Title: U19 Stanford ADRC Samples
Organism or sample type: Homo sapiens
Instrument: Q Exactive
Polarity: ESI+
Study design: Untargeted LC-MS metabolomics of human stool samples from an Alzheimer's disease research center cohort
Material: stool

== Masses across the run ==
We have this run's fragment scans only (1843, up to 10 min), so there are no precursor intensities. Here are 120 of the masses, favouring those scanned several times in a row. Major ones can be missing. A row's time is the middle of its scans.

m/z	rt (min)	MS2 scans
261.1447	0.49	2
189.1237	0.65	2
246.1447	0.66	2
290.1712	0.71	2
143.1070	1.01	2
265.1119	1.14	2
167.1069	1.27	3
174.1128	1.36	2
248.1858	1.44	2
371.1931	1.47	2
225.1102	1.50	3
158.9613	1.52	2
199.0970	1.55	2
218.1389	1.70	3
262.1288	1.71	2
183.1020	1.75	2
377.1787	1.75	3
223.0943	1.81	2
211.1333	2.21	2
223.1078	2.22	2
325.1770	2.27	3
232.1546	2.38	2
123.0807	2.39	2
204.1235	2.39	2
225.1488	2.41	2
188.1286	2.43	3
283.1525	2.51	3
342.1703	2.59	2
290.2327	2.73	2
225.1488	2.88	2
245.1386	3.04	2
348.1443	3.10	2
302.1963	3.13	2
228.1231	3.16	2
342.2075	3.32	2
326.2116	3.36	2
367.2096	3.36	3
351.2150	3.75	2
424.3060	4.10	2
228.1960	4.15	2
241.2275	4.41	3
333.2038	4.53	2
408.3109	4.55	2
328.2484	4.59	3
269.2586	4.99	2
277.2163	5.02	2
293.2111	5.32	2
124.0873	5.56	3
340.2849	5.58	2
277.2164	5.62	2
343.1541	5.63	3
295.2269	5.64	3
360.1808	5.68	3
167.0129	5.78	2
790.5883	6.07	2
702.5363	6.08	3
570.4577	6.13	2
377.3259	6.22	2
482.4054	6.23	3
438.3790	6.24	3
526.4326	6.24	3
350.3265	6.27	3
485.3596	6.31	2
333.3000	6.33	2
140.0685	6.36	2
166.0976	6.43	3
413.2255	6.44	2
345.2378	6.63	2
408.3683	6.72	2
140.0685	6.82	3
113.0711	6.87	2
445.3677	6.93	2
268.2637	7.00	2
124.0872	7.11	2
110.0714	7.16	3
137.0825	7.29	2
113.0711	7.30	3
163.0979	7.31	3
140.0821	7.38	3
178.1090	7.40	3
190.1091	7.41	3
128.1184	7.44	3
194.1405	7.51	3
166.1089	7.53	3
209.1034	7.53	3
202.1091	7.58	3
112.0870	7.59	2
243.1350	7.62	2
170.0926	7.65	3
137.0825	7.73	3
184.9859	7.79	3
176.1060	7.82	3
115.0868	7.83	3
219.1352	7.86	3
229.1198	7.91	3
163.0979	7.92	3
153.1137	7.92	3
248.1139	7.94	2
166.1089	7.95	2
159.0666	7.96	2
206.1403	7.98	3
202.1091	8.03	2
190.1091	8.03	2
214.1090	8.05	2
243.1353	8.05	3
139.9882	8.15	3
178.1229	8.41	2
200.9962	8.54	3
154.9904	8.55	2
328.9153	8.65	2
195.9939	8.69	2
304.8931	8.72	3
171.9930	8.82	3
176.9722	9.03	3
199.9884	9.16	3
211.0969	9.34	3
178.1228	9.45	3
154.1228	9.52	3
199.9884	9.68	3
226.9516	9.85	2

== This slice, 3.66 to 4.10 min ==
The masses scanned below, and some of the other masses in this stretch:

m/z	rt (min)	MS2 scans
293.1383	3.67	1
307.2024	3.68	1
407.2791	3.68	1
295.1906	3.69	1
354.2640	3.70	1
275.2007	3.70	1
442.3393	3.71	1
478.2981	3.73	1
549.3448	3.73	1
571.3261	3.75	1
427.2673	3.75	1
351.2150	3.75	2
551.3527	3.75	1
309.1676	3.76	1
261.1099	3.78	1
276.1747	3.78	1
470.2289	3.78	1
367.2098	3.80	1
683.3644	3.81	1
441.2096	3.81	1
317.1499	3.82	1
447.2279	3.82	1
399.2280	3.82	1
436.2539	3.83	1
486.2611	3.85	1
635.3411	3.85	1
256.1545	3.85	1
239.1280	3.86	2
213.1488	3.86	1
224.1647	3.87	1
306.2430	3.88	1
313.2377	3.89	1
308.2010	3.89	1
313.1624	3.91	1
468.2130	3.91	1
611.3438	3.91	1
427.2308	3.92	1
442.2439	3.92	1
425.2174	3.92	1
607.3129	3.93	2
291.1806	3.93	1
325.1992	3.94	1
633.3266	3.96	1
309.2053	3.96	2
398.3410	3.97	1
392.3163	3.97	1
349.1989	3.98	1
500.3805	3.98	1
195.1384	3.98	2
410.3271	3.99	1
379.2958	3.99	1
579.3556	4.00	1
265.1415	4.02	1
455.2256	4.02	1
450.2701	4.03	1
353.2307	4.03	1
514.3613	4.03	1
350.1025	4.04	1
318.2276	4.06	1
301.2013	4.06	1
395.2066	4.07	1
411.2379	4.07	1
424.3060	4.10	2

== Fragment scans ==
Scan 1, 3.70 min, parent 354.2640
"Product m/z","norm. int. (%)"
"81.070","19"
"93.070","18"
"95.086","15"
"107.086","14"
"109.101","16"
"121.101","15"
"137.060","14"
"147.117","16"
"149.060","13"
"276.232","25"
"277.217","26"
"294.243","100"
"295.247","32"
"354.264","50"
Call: Composition C20H36NO4+; not identified further. (p = 1.00).
Annotated peaks:
  81.070 C6H9+
  93.070 C7H9+
  95.086 C7H11+
  107.086 C8H11+
  109.101 C8H13+
  121.101 C9H13+
  137.060 C8H9O2+
  147.117 C11H15+
  149.060 C9H9O2+
  276.232 C18H30NO+ loss of C2H6O3
  277.217 C18H29O2+ loss of C2H7NO2
  294.243 C18H32NO2+ loss of C2H4O2
  354.264 precursor

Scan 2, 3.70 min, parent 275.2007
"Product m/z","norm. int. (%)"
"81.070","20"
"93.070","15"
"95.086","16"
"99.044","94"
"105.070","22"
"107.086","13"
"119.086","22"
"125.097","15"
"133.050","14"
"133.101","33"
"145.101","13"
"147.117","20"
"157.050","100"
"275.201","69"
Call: Composition C18H27O2+; not identified further. (p = 1.00). Class: Fatty Acyls.
Annotated peaks:
  81.070 C6H9+
  93.070 C7H9+
  95.086 C7H11+
  99.044 C5H7O2+
  105.070 C8H9+
  107.086 C8H11+
  119.086 C9H11+
  125.097 C8H13O+
  133.101 C10H13+
  145.101 C11H13+
  147.117 C11H15+
  275.201 precursor

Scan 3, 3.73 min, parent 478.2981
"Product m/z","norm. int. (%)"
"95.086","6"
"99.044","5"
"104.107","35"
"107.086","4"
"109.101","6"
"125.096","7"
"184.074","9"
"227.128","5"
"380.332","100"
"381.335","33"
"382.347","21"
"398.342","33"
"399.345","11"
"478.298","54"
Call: Best ion formula, uncertain: C27H44NO4S+. (p = 0.63).
Annotated peaks:
  95.086 C7H11+
  99.044 C5H7O2+
  104.107 C5H14NO+
  107.086 C8H11+
  109.101 C8H13+
  125.096 C8H13O+
  227.128 C12H19O4+
  380.332 C27H42N+ loss of H2O4S
  382.347 C27H44N+ loss of O4S
  398.342 C27H44NO+ loss of SO3
  478.298 precursor

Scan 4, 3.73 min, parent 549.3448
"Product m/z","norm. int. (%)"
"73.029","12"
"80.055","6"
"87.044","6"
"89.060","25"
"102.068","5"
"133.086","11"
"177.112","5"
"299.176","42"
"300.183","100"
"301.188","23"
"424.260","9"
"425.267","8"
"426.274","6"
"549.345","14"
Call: Likely formula C32H44N4O4 ([M+H]+, ion C32H45N4O4+). A better scan would help confirm this. (p = 0.86).
Annotated peaks:
  73.029 C3H5O2+
  87.044 C4H7O2+
  299.176 C18H23N2O2+
  300.183 C18H24N2O2+•
  424.260 C25H34N3O3+
  549.345 precursor

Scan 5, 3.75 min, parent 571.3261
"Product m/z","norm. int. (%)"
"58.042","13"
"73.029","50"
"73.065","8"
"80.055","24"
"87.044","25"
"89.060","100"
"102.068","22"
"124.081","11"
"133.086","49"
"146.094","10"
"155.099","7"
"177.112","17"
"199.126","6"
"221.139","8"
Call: Appears at about the same time as scan 4, and the two masses fit one molecule, C32H44N4O4, as [M+H]+ there and [M+Na]+ here. That would make the ion C32H44N4NaO4+.
Annotated peaks:
  73.029 C3H5O2+
  73.065 C4H9O+
  87.044 C4H7O2+
  146.094 C8H13NNa+

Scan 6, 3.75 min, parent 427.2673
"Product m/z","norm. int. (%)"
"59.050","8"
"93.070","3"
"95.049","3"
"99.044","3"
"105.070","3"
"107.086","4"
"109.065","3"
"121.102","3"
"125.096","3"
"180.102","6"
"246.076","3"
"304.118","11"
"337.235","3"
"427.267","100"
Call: Best ion formula, uncertain: C21H40NaO7+. This ion alone may not settle the call. (p = 0.80).
Annotated peaks:
  59.050 C3H7O+
  93.070 C7H9+
  95.049 C6H7O+
  99.044 C5H7O2+
  105.070 C8H9+
  107.086 C8H11+
  109.065 C7H9O+
  121.102 C9H13+
  125.096 C8H13O+
  337.235 C18H34NaO4+ loss of C3H6O3
  427.267 precursor

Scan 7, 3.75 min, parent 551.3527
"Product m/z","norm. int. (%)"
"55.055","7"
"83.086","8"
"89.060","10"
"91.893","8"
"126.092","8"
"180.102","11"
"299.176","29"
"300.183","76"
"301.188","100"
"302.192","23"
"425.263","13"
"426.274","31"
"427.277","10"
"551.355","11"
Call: By mass alone: 126.092 C7H12NO+, 89.060 C4H9O2+, 83.086 C6H11+, 55.055 C4H7+. No formula scored well. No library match.

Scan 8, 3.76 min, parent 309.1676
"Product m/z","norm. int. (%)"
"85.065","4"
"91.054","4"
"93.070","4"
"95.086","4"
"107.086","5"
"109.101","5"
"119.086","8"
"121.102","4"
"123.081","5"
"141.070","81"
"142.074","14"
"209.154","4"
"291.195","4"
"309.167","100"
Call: Likely formula C15H26O5 ([M+Na]+, ion C15H26NaO5+). A better scan would help confirm this. (p = 0.75).
Annotated peaks:
  85.065 C5H9O+
  91.054 C7H7+
  93.070 C7H9+
  95.086 C7H11+
  107.086 C8H11+
  109.101 C8H13+
  119.086 C9H11+
  121.102 C9H13+
  123.081 C8H11O+
  141.070 C11H9+
  209.154 C13H21O2+
  309.167 precursor

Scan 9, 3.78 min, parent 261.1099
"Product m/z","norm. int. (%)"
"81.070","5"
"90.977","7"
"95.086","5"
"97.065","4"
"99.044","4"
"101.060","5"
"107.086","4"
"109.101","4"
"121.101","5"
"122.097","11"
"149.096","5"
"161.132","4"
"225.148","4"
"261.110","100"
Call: Likely formula C13H18O4 ([M+Na]+, ion C13H18NaO4+). This ion alone may not settle the call. (p = 0.84).
Annotated peaks:
  81.070 C6H9+
  95.086 C7H11+
  97.065 C6H9O+
  99.044 C5H7O2+
  101.060 C5H9O2+
  107.086 C8H11+
  109.101 C8H13+
  121.101 C9H13+
  149.096 C10H13O+
  261.110 precursor

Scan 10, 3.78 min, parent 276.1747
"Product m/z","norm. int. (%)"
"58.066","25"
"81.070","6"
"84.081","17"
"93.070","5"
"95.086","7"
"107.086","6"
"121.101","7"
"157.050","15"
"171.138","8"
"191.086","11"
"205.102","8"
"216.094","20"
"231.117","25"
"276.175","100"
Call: Likely formula C20H21N ([M+H]+, ion C20H22N+). (p = 0.90).
Annotated peaks:
  58.066 C3H8N+
  81.070 C6H9+
  84.081 C5H10N+
  93.070 C7H9+
  95.086 C7H11+
  107.086 C8H11+
  121.101 C9H13+
  191.086 C15H11+ loss of C5H11N
  205.102 C16H13+ loss of C4H9N
  216.094 C17H12+•
  231.117 C18H15+ loss of C2H7N
  276.175 precursor
Ranked candidates for C20H21N [M+H]+:
  0.43 cyclobenzaprine, CN(C)CCC=C1c2ccccc2C=Cc2ccccc21
  0.06 CN(C)CCC=C1C=c2ccccc2=Cc2ccccc21
  0.51 none of these

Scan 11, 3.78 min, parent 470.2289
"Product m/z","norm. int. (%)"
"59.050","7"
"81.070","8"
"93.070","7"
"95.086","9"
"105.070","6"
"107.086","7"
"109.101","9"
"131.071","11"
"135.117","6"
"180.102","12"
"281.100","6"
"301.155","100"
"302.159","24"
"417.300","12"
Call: By mass alone: 135.117 C10H15+, 131.071 C6H11O3+, 109.101 C8H13+, 107.086 C8H11+, 105.070 C8H9+, 95.086 C7H11+, 93.070 C7H9+, 81.070 C6H9+, 59.050 C3H7O+. Tentative formulas, best first: C25H32N3O6+ 0.45. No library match.

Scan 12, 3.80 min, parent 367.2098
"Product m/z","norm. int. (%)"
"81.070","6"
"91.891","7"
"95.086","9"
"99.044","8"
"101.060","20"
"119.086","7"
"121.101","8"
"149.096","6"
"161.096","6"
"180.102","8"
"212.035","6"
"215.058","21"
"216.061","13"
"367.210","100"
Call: Best ion formula, uncertain: C18H32NaO6+. A better scan would help confirm this. (p = 0.71).
Annotated peaks:
  81.070 C6H9+
  95.086 C7H11+
  99.044 C5H7O2+
  101.060 C5H9O2+
  119.086 C9H11+
  121.101 C9H13+
  149.096 C10H13O+
  161.096 C11H13O+
  367.210 precursor

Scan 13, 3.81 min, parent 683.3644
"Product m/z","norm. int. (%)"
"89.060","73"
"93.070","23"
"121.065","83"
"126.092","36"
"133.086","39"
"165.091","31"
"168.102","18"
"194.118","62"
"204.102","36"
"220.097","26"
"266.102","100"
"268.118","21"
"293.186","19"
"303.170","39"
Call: By mass alone: 133.086 C6H13O3+, 126.092 C7H12NO+, 121.065 C8H9O+, 93.070 C7H9+, 89.060 C4H9O2+. Often a marker: 133.086 (polyethylene glycol unit), 89.060 (polyethylene glycol unit); isomers are possible. No formula scored well. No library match.

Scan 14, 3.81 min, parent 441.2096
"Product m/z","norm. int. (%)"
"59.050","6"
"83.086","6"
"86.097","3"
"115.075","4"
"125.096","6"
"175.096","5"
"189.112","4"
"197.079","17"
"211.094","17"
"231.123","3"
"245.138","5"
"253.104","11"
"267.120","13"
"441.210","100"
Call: By mass alone: 125.096 C8H13O+, 115.075 C6H11O2+, 86.097 C5H12N+, 83.086 C6H11+, 59.050 C3H7O+. Often a marker: 86.097 (leucine or isoleucine immonium); isomers are possible. No formula scored well. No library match.

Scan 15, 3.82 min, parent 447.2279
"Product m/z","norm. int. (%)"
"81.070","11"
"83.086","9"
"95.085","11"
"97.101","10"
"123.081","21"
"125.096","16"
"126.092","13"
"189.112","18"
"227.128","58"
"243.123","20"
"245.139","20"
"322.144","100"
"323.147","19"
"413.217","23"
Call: By mass alone: 126.092 C7H12NO+, 125.096 C8H13O+, 123.081 C8H11O+, 97.101 C7H13+, 95.085 C7H11+, 83.086 C6H11+, 81.070 C6H9+. No formula scored well. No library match.

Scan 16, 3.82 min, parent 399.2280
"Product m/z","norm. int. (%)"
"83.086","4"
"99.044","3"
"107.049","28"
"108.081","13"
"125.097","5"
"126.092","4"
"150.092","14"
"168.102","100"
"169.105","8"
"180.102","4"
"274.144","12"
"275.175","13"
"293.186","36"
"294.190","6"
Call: Likely formula C23H30N2O4 ([M+H]+, ion C23H31N2O4+). (p = 0.83).
Annotated peaks:
  107.049 C7H7O+
  108.081 C7H10N+
  125.097 C8H13O+
  126.092 C7H12NO+
  150.092 C9H12NO+
  168.102 C9H14NO2+
  180.102 C10H14NO2+
  274.144 C16H20NO3+
  275.175 C16H23N2O2+
  293.186 C16H25N2O3+

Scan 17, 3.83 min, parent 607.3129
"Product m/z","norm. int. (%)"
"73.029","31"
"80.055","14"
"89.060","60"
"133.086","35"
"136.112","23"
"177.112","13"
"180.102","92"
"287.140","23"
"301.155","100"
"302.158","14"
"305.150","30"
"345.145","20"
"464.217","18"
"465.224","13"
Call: Likely formula C33H42N4O7 ([M+H]+, ion C33H43N4O7+). (p = 0.90). Class: Tetrapyrroles and derivatives.
Annotated peaks:
  73.029 C3H5O2+
  136.112 C9H14N+
  180.102 C10H14NO2+
  287.140 C16H19N2O3+
  301.155 C17H21N2O3+
  305.150 C16H21N2O4+
  345.145 C18H21N2O5+

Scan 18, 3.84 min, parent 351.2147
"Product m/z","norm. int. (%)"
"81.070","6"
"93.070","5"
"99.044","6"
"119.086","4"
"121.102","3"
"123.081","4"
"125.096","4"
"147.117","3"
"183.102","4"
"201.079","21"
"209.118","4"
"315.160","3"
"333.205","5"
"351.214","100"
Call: Neutral losses: H2O to 333.205. By mass alone: 147.117 C11H15+, 125.096 C8H13O+, 123.081 C8H11O+, 121.102 C9H13+, 119.086 C9H11+, 99.044 C5H7O2+, 93.070 C7H9+, 81.070 C6H9+. No formula scored well. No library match.

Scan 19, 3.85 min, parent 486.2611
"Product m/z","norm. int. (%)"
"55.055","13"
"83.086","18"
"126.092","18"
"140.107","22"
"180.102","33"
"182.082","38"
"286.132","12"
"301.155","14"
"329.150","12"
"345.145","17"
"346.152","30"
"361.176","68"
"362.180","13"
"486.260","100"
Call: Likely formula C26H35N3O6 ([M+H]+, ion C26H36N3O6+). (p = 0.75).
Annotated peaks:
  55.055 C4H7+
  83.086 C6H11+
  126.092 C7H12NO+
  140.107 C8H14NO+
  180.102 C10H14NO2+
  182.082 C9H12NO3+
  286.132 C16H18N2O3+•
  301.155 C17H21N2O3+
  329.150 C18H21N2O4+
  345.145 C18H21N2O5+
  346.152 C18H22N2O5+•
  361.176 C19H25N2O5+
  486.260 precursor

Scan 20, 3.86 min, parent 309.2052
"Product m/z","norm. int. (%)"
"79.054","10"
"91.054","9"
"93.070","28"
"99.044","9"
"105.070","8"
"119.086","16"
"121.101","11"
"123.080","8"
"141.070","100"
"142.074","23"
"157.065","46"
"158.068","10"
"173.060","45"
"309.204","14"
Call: Best ion formula, uncertain: C18H29O4+. A better scan would help confirm this. (p = 0.86).
Annotated peaks:
  79.054 C6H7+
  91.054 C7H7+
  93.070 C7H9+
  99.044 C5H7O2+
  105.070 C8H9+
  119.086 C9H11+
  121.101 C9H13+
  123.080 C8H11O+
  141.070 C11H9+
  157.065 C11H9O+
  309.204 precursor

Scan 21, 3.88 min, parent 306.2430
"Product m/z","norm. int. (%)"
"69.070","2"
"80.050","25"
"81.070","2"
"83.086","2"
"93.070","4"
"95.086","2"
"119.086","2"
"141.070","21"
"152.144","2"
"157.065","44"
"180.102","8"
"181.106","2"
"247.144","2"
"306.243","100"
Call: Composition C19H32NO2+; not identified further. (p = 0.98).
Annotated peaks:
  69.070 C5H9+
  80.050 C5H6N+
  83.086 C6H11+
  93.070 C7H9+
  141.070 C11H9+
  152.144 C10H18N+
  157.065 C11H9O+
  180.102 C10H14NO2+
  306.243 precursor

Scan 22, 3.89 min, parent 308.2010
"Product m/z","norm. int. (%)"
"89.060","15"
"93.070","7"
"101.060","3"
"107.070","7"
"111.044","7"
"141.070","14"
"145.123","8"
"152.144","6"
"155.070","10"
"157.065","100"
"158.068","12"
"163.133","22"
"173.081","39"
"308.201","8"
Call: Best ion formula, uncertain: C21H26NO+. (p = 0.81).
Annotated peaks:
  93.070 C7H9+
  141.070 C11H9+
  152.144 C10H18N+
  157.065 C11H9O+
  308.201 precursor

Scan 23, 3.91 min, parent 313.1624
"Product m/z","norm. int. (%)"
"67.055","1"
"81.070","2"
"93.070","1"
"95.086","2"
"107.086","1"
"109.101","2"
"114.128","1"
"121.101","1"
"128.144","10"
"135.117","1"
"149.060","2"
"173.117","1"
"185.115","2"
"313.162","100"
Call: Likely formula C14H26O6 ([M+Na]+, ion C14H26NaO6+). This ion alone may not settle the call. (p = 0.93).
Annotated peaks:
  67.055 C5H7+
  81.070 C6H9+
  93.070 C7H9+
  95.086 C7H11+
  107.086 C8H11+
  109.101 C8H13+
  121.101 C9H13+
  135.117 C10H15+
  149.060 C9H9O2+
  173.117 C9H17O3+
  185.115 C8H18NaO3+
  313.162 precursor

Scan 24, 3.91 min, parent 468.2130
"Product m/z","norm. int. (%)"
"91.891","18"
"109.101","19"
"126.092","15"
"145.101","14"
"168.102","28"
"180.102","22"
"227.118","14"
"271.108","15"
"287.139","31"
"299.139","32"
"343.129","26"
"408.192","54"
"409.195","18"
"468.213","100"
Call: Best ion formula, uncertain: C25H30N3O6+. (p = 0.83).
Annotated peaks:
  109.101 C8H13+
  126.092 C7H12NO+
  145.101 C11H13+
  168.102 C9H14NO2+
  180.102 C10H14NO2+
  227.118 C14H15N2O+
  271.108 C15H15N2O3+
  287.139 C16H19N2O3+
  299.139 C17H19N2O3+
  343.129 C18H19N2O5+
  408.192 C23H26N3O4+ loss of C2H4O2
  468.213 precursor

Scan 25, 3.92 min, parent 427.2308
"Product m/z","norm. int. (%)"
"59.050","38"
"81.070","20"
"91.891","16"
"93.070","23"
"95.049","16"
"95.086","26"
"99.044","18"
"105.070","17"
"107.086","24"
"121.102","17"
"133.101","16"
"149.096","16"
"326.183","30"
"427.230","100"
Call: Best ion formula, uncertain: C20H36NaO8+. A better scan would help confirm this. (p = 0.73).
Annotated peaks:
  59.050 C3H7O+
  81.070 C6H9+
  93.070 C7H9+
  95.049 C6H7O+
  95.086 C7H11+
  99.044 C5H7O2+
  105.070 C8H9+
  107.086 C8H11+
  121.102 C9H13+
  133.101 C10H13+
  149.096 C10H13O+
  427.230 precursor

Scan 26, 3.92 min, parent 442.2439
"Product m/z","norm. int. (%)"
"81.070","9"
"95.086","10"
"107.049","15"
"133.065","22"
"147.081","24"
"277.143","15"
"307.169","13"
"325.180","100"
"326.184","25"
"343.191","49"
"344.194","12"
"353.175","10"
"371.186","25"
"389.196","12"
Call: Likely formula C22H32O8 ([M+NH4]+, ion C22H36NO8+). (p = 0.97).
Annotated peaks:
  81.070 C6H9+
  95.086 C7H11+
  107.049 C7H7O+
  133.065 C9H9O+
  147.081 C10H11O+
  277.143 C16H21O4+
  307.169 C21H23O2+
  325.180 C21H25O3+
  343.191 C21H27O4+
  353.175 C22H25O4+
  371.186 C22H27O5+
  389.196 C22H29O6+ loss of 2 H2O + NH3

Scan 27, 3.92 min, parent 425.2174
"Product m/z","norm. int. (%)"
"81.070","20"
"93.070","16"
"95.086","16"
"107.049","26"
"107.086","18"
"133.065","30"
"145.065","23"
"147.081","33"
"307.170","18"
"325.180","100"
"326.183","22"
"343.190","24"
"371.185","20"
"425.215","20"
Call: Comes out with scan 26, and together they fit one molecule, C22H32O8, as [M+NH4]+ there and [M+H]+ here. So this ion is probably C22H33O8+.
Annotated peaks:
  81.070 C6H9+
  93.070 C7H9+
  95.086 C7H11+
  107.049 C7H7O+
  107.086 C8H11+
  133.065 C9H9O+
  145.065 C10H9O+
  147.081 C10H11O+
  307.170 C21H23O2+
  325.180 C21H25O3+
  343.190 C21H27O4+
  371.185 C22H27O5+ loss of 3 H2O
  425.215 precursor

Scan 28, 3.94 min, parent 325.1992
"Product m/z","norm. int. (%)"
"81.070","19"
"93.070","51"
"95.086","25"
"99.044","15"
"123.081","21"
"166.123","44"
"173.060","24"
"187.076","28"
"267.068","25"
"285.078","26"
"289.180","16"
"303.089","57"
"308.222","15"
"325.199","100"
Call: Likely formula C16H30O5 ([M+Na]+, ion C16H30NaO5+). This ion alone may not settle the call. (p = 0.82).
Annotated peaks:
  81.070 C6H9+
  93.070 C7H9+
  95.086 C7H11+
  99.044 C5H7O2+
  123.081 C8H11O+
  325.199 precursor

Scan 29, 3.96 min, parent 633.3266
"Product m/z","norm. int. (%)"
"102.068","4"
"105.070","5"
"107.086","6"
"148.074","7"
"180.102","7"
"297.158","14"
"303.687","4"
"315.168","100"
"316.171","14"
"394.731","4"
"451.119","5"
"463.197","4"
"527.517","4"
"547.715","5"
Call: Likely formula C33H46N4O7 ([M+Na]+, ion C33H46N4NaO7+). (p = 0.78). Class: Tetrapyrroles and derivatives. This ion alone may not settle the call.
Annotated peaks:
  105.070 C8H9+
  107.086 C8H11+
  148.074 C7H11NNaO+
  180.102 C10H14NO2+
  297.158 C16H22N2NaO2+
  315.168 C16H24N2NaO3+

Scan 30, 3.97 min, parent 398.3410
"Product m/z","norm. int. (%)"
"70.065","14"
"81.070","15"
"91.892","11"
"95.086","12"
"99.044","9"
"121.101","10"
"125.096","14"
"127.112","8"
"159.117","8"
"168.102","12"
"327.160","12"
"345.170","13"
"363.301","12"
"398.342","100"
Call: Best ion formula, uncertain: C27H44NO+. A better scan would help confirm this. (p = 0.72).
Annotated peaks:
  70.065 C4H8N+
  81.070 C6H9+
  95.086 C7H11+
  121.101 C9H13+
  125.096 C8H13O+
  127.112 C8H15O+
  159.117 C12H15+
  398.342 precursor
Ranked candidates for C27H43NO [M+H]+:
  0.33 Solanidine, CC1CCC2C(C)C3C(CC4C5CC=C6CC(O)CCC6(C)C5CCC43C)N2C1
  0.05 CC(CCCC(C)(C)N)C1CCC2C3C=CC4=CC(=O)CCC4(C)C3CCC12C
  0.62 none of these

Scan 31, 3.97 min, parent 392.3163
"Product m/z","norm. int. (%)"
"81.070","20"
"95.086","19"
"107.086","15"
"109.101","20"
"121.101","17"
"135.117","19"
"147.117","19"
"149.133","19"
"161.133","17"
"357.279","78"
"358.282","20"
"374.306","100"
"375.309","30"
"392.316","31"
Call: Composition C24H42NO3+; not identified further. (p = 1.00).
Annotated peaks:
  81.070 C6H9+
  95.086 C7H11+
  107.086 C8H11+
  109.101 C8H13+
  121.101 C9H13+
  135.117 C10H15+
  147.117 C11H15+
  149.133 C11H17+
  161.133 C12H17+
  357.279 C24H37O2+ loss of H2O + NH3
  374.306 C24H40NO2+ loss of H2O
  392.316 precursor

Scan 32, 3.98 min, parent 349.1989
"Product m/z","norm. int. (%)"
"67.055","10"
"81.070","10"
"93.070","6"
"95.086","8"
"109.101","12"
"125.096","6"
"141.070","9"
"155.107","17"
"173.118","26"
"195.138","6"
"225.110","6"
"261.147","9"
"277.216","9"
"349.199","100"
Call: Best ion formula, uncertain: C18H30NaO5+. (p = 0.67).
Annotated peaks:
  67.055 C5H7+
  81.070 C6H9+
  93.070 C7H9+
  95.086 C7H11+
  109.101 C8H13+
  125.096 C8H13O+
  141.070 C11H9+
  155.107 C9H15O2+
  173.118 C9H17O3+
  195.138 C12H19O2+
  225.110 C10H18NaO4+
  261.147 C14H22NaO3+ loss of C4H8O2
  349.199 precursor

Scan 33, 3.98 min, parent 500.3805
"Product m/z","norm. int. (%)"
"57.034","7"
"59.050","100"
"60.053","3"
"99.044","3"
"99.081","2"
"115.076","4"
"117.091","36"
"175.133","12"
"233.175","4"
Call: [M+NH4]+ of C24H50O9, probably PPG (8), CC(O)COC(C)COC(C)COC(C)COC(C)COC(C)COC(C)COC(C)CO. (p = 0.71).
Annotated peaks:
  57.034 C3H5O+
  59.050 C3H7O+
  115.076 C6H11O2+
  117.091 C6H13O2+
  175.133 C9H19O3+
  233.175 C12H25O4+
Ranked candidates for C24H50O9 [M+NH4]+:
  0.71 PPG (8), CC(O)COC(C)COC(C)COC(C)COC(C)COC(C)COC(C)COC(C)CO
  0.06 CC(O)COC(C)COC(C)COC(C)COCC(C)OCC(C)OCC(C)OCC(C)O
  0.23 none of these

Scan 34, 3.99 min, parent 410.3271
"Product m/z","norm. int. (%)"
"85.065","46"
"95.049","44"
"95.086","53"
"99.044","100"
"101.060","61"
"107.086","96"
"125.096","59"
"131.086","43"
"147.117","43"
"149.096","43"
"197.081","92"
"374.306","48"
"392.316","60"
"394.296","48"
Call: Best ion formula, uncertain: C24H44NO4+. (p = 0.70).
Annotated peaks:
  85.065 C5H9O+
  95.049 C6H7O+
  95.086 C7H11+
  99.044 C5H7O2+
  101.060 C5H9O2+
  107.086 C8H11+
  125.096 C8H13O+
  131.086 C10H11+
  147.117 C11H15+
  149.096 C10H13O+
  197.081 C10H13O4+
  374.306 C24H40NO2+ loss of 2 H2O
  392.316 C24H42NO3+ loss of H2O
  394.296 C23H40NO4+ loss of CH4

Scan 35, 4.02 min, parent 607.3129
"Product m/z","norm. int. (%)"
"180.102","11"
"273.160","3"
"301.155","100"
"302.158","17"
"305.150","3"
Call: Best ion formula, uncertain: C33H43N4O7+. (p = 0.81). Class: Tetrapyrroles and derivatives.
Annotated peaks:
  180.102 C10H14NO2+
  301.155 C17H21N2O3+

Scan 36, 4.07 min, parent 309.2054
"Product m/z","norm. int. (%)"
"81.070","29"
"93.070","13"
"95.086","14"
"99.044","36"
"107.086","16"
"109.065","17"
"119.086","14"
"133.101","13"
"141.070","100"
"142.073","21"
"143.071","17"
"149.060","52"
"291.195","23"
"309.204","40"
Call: Best ion formula, uncertain: C18H29O4+. A better scan would help confirm this. (p = 0.88).
Annotated peaks:
  81.070 C6H9+
  93.070 C7H9+
  95.086 C7H11+
  99.044 C5H7O2+
  107.086 C8H11+
  109.065 C7H9O+
  119.086 C9H11+
  133.101 C10H13+
  141.070 C11H9+
  143.071 C7H11O3+
  149.060 C9H9O2+
  291.195 C18H27O3+ loss of H2O
  309.204 precursor

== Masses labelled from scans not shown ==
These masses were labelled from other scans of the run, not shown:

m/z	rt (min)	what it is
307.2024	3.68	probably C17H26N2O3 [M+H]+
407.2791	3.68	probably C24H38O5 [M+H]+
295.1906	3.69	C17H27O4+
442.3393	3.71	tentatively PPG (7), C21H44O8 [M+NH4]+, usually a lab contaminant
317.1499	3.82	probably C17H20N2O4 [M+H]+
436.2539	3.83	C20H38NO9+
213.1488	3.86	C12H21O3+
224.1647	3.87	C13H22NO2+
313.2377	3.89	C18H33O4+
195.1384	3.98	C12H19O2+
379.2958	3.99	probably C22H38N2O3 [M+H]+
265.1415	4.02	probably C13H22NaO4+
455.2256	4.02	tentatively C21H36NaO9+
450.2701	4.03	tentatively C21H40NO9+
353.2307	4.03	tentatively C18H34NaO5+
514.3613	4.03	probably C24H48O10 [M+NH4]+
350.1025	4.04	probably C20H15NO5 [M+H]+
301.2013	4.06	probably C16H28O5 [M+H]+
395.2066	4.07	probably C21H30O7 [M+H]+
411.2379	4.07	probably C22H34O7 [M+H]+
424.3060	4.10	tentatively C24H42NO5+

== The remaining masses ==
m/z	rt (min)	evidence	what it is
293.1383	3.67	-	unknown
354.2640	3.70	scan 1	C20H36NO4+
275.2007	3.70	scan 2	C18H27O2+
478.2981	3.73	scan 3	tentatively C27H44NO4S+
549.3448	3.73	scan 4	probably C32H44N4O4 [M+H]+
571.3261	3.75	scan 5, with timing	probably [M+Na]+ of the molecule that gives 549.3448 (C32H44N4O4)
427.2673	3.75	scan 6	tentatively C21H40NaO7+
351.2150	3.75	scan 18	unknown
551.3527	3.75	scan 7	unknown
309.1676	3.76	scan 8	probably C15H26O5 [M+Na]+
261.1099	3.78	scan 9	probably C13H18O4 [M+Na]+
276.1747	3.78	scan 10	probably C20H21N [M+H]+
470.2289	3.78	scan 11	unknown
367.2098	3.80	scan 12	tentatively C18H32NaO6+
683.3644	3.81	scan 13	unknown
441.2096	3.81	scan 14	unknown
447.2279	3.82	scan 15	unknown
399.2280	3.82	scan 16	probably C23H30N2O4 [M+H]+
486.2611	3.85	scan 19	probably C26H35N3O6 [M+H]+
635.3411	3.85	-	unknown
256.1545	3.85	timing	probably [M+NH4]+ of the molecule that gives 261.1099 (C13H18O4)
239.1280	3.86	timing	probably [M+H]+ of the molecule that gives 261.1099 (C13H18O4)
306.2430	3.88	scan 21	C19H32NO2+
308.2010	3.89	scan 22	tentatively C21H26NO+
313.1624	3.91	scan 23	probably C14H26O6 [M+Na]+
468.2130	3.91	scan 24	tentatively C25H30N3O6+
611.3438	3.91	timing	probably [M+H]+ of the molecule that gives 633.3266 (C33H46N4O7)
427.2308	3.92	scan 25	tentatively C20H36NaO8+
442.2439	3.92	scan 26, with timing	probably [M+NH4]+ of the molecule that gives 425.2174 (C22H32O8)
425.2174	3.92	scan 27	probably C22H32O8 [M+H]+
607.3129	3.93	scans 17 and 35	probably C33H42N4O7 [M+H]+
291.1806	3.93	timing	probably [M+H]+ of the molecule that gives 313.1624 (C14H26O6)
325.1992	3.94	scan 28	probably C16H30O5 [M+Na]+
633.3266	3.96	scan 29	probably C33H46N4O7 [M+Na]+
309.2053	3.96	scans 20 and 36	tentatively C18H29O4+
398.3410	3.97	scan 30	tentatively C27H44NO+
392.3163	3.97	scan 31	C24H42NO3+
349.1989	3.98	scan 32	tentatively C18H30NaO5+
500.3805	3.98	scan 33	likely PPG (8), C24H50O9 [M+NH4]+, usually a lab contaminant
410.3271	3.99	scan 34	tentatively C24H44NO4+
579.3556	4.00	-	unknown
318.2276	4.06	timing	probably [M+NH4]+ of the molecule that gives 301.2013 (C16H28O5)

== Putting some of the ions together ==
- At 3.73 min, 2 masses probably come from one molecule, C32H44N4O4: 549.3448 [M+H]+ and 571.3261 [M+Na]+.
- At 3.78 min, 3 masses probably come from one molecule, C13H18O4: 261.1099 [M+Na]+, 239.1280 [M+H]+ and 256.1545 [M+NH4]+.
- At 3.91 min, 2 masses probably come from one molecule, C14H26O6: 313.1624 [M+Na]+ and 291.1806 [M+H]+.
- At 3.92 min, 2 masses probably come from one molecule, C22H32O8: 425.2174 [M+H]+ and 442.2439 [M+NH4]+.
- At 3.96 min, 2 masses probably come from one molecule, C33H46N4O7: 633.3266 [M+Na]+ and 611.3438 [M+H]+.
- At 4.06 min, 2 masses probably come from one molecule, C16H28O5: 301.2013 [M+H]+ and 318.2276 [M+NH4]+.